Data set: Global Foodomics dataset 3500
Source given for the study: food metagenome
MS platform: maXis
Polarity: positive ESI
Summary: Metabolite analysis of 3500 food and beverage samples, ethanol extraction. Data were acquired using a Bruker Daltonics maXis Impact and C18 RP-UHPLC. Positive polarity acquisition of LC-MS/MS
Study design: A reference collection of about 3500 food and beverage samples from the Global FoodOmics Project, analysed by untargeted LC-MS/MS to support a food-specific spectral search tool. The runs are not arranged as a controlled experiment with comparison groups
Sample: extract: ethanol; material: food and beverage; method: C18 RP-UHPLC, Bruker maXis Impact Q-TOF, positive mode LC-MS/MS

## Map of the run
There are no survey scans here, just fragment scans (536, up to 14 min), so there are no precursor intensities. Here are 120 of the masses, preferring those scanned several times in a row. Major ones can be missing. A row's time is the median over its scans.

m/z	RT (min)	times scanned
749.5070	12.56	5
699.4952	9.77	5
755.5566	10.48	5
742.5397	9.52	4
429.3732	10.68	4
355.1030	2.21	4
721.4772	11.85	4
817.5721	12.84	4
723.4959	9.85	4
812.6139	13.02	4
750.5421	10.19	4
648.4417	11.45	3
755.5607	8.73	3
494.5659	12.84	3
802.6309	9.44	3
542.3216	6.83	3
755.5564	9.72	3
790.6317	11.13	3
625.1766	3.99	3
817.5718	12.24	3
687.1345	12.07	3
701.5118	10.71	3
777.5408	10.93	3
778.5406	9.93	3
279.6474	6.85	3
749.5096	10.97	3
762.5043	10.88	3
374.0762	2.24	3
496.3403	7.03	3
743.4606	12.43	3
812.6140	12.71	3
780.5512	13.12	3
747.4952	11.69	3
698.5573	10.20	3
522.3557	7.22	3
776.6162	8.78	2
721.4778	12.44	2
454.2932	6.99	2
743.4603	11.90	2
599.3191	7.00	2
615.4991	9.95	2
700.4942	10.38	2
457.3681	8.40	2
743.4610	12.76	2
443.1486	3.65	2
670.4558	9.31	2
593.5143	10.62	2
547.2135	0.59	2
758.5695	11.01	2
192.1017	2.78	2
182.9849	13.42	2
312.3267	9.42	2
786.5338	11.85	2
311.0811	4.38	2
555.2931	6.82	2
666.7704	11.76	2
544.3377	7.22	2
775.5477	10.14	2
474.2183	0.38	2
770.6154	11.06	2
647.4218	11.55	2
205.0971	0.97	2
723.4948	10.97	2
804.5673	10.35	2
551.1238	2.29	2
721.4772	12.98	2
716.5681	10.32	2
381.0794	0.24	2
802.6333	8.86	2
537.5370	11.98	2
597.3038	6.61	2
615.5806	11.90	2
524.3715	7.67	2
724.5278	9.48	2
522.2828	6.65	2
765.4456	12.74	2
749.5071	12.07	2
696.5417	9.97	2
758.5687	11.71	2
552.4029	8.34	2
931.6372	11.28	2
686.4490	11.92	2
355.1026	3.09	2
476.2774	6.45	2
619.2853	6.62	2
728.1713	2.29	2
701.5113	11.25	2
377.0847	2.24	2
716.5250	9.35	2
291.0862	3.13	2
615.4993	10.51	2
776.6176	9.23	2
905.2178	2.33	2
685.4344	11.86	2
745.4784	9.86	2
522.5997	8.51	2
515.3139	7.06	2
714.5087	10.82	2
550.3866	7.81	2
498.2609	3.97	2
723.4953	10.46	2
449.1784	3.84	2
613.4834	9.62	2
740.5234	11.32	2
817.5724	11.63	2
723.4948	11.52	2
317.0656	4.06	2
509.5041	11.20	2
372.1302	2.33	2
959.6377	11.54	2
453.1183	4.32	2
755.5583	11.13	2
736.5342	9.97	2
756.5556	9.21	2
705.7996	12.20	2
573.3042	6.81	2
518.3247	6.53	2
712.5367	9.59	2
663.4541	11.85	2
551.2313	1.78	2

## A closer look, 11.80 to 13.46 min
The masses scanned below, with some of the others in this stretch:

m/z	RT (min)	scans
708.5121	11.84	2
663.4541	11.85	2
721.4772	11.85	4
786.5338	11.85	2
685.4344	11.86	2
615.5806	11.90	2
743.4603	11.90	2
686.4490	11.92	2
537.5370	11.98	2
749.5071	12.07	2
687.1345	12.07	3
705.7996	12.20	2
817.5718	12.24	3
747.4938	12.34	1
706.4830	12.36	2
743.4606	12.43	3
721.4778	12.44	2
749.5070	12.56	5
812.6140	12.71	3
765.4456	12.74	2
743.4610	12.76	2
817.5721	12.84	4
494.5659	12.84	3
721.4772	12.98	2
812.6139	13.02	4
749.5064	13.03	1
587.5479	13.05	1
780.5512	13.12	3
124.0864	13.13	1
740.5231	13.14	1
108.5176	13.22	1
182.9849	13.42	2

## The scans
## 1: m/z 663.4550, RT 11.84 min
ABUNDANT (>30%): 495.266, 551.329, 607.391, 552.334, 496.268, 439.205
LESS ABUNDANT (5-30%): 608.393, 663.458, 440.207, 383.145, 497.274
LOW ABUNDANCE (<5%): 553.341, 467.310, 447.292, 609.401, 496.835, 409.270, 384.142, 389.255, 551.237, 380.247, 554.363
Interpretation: Neutral formula C42H63O4P ([M+H]+); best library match Tris(2,4-di-tert-butylphenyl)phosphate, SMILES CC(C)(C)c1ccc(OP(=O)(Oc2ccc(C(C)(C)C)cc2C(C)(C)C)Oc2ccc(C(C)(C)C)cc2C(C)(C)C)c(C(C)(C)C)c1.
Fragment ions:
- 495.266 = C30H40O4P+
- 551.329 = C34H48O4P+
- 607.391 = C38H56O4P+
- 663.458 = C42H64O4P+ (precursor)

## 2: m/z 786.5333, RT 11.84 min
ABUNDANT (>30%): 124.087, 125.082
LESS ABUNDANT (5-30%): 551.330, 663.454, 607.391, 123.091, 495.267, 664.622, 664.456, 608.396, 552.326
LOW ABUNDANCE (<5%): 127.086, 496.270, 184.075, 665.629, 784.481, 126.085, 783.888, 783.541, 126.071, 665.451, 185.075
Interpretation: By mass alone: 124.087 C6H10N3+, 123.091 C7H11N2+.

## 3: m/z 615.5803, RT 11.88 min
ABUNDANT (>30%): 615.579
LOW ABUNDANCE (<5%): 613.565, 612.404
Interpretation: Best ion formula, uncertain: C38H76N2NaO2+. A better scan would help confirm this.

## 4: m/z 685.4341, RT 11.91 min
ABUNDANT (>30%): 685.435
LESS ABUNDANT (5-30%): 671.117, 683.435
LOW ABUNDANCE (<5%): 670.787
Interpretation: Elutes with scan 1, and together they fit one molecule, C42H63O4P, as [M+H]+ there and [M+Na]+ here. That would make the ion C42H63NaO4P+.

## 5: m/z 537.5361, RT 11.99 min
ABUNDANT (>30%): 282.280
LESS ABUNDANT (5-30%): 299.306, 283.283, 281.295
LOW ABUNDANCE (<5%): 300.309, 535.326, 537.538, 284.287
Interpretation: [M+H]+ of C34H68N2O2; a weak lead is N-[2-(hexadecanoylamino)ethyl]hexadecanamide, CCCCCCCCCCCCCCCC(=O)NCCNC(=O)CCCCCCCCCCCCCCC or something close to it. Estimated probability 0.68.
Fragment ions:
- 281.295 = C18H37N2+
- 282.280 = C18H36NO+
- 299.306 = C18H39N2O+
- 537.538 = C34H69N2O2+ (precursor)

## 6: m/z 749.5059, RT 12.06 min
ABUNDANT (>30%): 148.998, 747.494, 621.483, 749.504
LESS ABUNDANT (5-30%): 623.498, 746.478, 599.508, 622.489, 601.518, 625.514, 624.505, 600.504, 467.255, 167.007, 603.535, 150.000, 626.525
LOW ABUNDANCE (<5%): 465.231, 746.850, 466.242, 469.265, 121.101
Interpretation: [M+Na]+ of C41H75O8P; a weak lead is CCCCCC=CCC=CCCCCCCCC(=O)OC(COC(=O)CCCCCCCC=CCCCCCCCC)COP(=O)(O)OCC or something close to it. Estimated probability 0.51.
Fragment ions:
- 148.998 = C2H7NaO4P+
- 167.007 = C2H9NaO5P+
- 467.255 = C25H40O6P+
- 603.535 = C39H71O4+
- 625.514 = C39H70NaO4+
- 749.504 = C41H75NaO8P+ (precursor)

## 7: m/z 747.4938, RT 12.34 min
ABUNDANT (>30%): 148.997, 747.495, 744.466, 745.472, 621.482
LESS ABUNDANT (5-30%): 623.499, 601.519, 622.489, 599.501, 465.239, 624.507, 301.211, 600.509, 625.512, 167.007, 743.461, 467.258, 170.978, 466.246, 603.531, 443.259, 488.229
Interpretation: Likely formula C41H73O8P ([M+Na]+, ion C41H73NaO8P+). Estimated probability 0.95. Class: Glycerophospholipids.
Fragment ions:
- 148.997 = C2H7NaO4P+
- 601.519 = C39H69O4+
- 623.499 = C39H68NaO4+
- 624.507 = C39H69NaO4+•
- 747.495 = C41H73NaO8P+ (precursor)
Ranked candidates for C41H73O8P [M+Na]+:
- CCC=CCC=CCC=CCCCCCCCC(=O)OC(COC(=O)CCCCCCCC=CCCCCCCCC)COP(=O)(O)OCC (0.24)
- CCCC=CCC=CCCCCCCCC(=O)OCC(COP(=O)(O)OCC)OC(=O)CCCCCCCCCC=CCC=CCCCCC (0.07)
- not listed (0.69)

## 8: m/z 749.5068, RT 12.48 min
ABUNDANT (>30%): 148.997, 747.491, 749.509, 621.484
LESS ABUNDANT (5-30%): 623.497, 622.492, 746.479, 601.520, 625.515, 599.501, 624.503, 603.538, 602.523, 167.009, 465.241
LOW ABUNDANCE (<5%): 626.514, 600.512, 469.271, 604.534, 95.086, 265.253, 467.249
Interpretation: [M+Na]+ of C41H75O8P; a weak lead is CCCCCC=CCC=CCCCCCCCC(=O)OC(COC(=O)CCCCCCCC=CCCCCCCCC)COP(=O)(O)OCC or something close to it. Estimated probability 0.51.
Fragment ions:
- 148.997 = C2H7NaO4P+
- 601.520 = C39H69O4+
- 625.515 = C39H70NaO4+
- 749.509 = C41H75NaO8P+ (precursor)

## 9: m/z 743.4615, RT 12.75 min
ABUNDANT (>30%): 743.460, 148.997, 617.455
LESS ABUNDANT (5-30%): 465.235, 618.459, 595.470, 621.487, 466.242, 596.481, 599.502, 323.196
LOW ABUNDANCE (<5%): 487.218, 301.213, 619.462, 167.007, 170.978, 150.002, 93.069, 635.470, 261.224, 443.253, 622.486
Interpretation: [M+Na]+ of C41H69O8P; a weak lead is CCC=CCC=CCC=CCCCCCCCC(=O)OCC(COP(=O)(O)OCC)OC(=O)CCCCCCCC=CCC=CCC=CCC or something close to it. Estimated probability 0.51.
Fragment ions:
- 93.069 = C7H9+
- 148.997 = C2H7NaO4P+
- 301.213 = C18H30NaO2+
- 743.460 = C41H69NaO8P+ (precursor)

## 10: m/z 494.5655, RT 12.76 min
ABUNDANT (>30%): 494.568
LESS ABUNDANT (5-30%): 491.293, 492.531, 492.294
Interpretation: The ion is C34H72N+. A better scan would help confirm this.

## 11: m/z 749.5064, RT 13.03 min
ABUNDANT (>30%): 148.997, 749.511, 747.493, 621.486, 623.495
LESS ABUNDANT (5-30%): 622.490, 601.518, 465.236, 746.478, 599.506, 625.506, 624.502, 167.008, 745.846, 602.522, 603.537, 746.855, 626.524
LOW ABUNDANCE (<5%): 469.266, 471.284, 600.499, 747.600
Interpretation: [M+Na]+ of C41H75O8P; a weak lead is CCCCCC=CCC=CCCCCCCCC(=O)OC(COC(=O)CCCCCCCC=CCCCCCCCC)COP(=O)(O)OCC or something close to it. Estimated probability 0.51.
Fragment ions:
- 148.997 = C2H7NaO4P+
- 167.008 = C2H9NaO5P+
- 465.236 = C23H39NaO6P+
- 749.511 = C41H75NaO8P+ (precursor)

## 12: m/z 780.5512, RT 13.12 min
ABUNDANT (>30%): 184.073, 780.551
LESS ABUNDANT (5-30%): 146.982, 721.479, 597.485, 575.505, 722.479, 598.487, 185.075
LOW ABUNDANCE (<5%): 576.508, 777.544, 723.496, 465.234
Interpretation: Best ion formula, uncertain: C42H80NNaO8P+. Estimated probability 0.62.
Fragment ions:
- 146.982 = C2H5NaO4P+
- 575.505 = C37H67O4+
- 721.479 = C39H71NaO8P+
- 780.551 = C42H80NNaO8P+ (precursor)

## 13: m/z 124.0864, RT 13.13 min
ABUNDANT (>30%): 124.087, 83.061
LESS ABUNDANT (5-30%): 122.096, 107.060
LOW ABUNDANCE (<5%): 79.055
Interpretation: The ion is C6H10N3+. A better scan would help confirm this. Estimated probability 0.95.
Fragment ions:
- 83.061 = C4H7N2+
- 107.060 = C6H7N2+
- 124.087 = C6H10N3+ (precursor)

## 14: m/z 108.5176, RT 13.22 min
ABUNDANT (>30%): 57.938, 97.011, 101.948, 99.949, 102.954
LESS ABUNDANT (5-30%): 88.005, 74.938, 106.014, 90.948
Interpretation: Reads as inorganic or metal-containing ion. A better scan would help confirm this. Estimated probability 0.78.

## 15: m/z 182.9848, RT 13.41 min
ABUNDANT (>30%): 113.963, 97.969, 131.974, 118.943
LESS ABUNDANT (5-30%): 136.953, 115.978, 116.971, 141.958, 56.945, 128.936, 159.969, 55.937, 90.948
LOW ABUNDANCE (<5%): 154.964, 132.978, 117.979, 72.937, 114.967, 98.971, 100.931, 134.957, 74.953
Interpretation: Reads as inorganic or metal-containing ion. Estimated probability 0.80.

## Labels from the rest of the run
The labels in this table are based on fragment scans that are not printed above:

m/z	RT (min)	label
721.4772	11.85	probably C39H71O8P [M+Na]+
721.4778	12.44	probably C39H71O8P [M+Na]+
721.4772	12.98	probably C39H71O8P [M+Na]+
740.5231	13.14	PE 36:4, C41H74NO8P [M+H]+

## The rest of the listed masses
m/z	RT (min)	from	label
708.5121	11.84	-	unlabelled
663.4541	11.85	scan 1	putatively Tris(2,4-di-tert-butylphenyl)phosphate, C42H63O4P [M+H]+, usually a lab contaminant
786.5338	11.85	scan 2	unlabelled
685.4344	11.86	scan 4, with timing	probably [M+Na]+ of the molecule that gives 663.4541 (putatively Tris(2,4-di-tert-butylphenyl)phosphate), usually a lab contaminant
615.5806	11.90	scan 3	tentatively C38H76N2NaO2+
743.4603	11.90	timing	probably [M+2Na-H]+ of the molecule that gives 721.4772 (C39H71O8P)
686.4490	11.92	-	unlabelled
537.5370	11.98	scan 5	tentatively N-[2-(hexadecanoylamino)ethyl]hexadecanamide or an isomer, C34H68N2O2 [M+H]+, usually a lab contaminant
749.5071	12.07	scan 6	tentatively CCCCCC=CCC=CCCCCCCCC(=O)OC(COC(=O)CCCCCCCC=CCCCCCCCC)COP(=O)(O)OCC or an isomer, C41H75O8P [M+Na]+
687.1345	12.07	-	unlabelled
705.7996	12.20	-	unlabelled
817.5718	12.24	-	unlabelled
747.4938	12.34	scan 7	probably C41H73O8P [M+Na]+
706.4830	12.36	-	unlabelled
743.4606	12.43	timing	probably [M+2Na-H]+ of the molecule that gives 721.4778 (C39H71O8P)
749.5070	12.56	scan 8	tentatively CCCCCC=CCC=CCCCCCCCC(=O)OC(COC(=O)CCCCCCCC=CCCCCCCCC)COP(=O)(O)OCC or an isomer, C41H75O8P [M+Na]+
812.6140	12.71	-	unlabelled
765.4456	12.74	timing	probably [M+2Na-H]+ of the molecule that gives 743.4610 (C41H69O8P)
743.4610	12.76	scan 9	tentatively CCC=CCC=CCC=CCCCCCCCC(=O)OCC(COP(=O)(O)OCC)OC(=O)CCCCCCCC=CCC=CCC=CCC or an isomer, C41H69O8P [M+Na]+
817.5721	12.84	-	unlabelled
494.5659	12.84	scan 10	probably C34H72N+
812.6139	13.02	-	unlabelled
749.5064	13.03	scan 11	tentatively CCCCCC=CCC=CCCCCCCCC(=O)OC(COC(=O)CCCCCCCC=CCCCCCCCC)COP(=O)(O)OCC or an isomer, C41H75O8P [M+Na]+
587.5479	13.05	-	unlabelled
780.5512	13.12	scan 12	tentatively C42H80NNaO8P+
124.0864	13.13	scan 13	probably C6H10N3+
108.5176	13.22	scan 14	probably an inorganic or metal-containing ion
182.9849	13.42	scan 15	probably an inorganic or metal-containing ion

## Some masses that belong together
- At 11.85 min, 2 masses probably come from one molecule, putatively Tris(2,4-di-tert-butylphenyl)phosphate (C42H63O4P), usually a lab contaminant: 663.4541 [M+H]+ and 685.4344 [M+Na]+.
- At 11.85 min, 2 masses probably come from one molecule, C39H71O8P: 721.4772 [M+Na]+ and 743.4603 [M+2Na-H]+.
- At 12.44 min, 2 masses probably come from one molecule, C39H71O8P: 721.4778 [M+Na]+ and 743.4606 [M+2Na-H]+.
- At 12.76 min, 2 masses probably come from one molecule, tentatively CCC=CCC=CCC=CCCCCCCCC(=O)OCC(COP(=O)(O)OCC)OC(=O)CCCCCCCC=CCC=CCC=CCC or an isomer (C41H69O8P): 743.4610 [M+Na]+ and 765.4456 [M+2Na-H]+.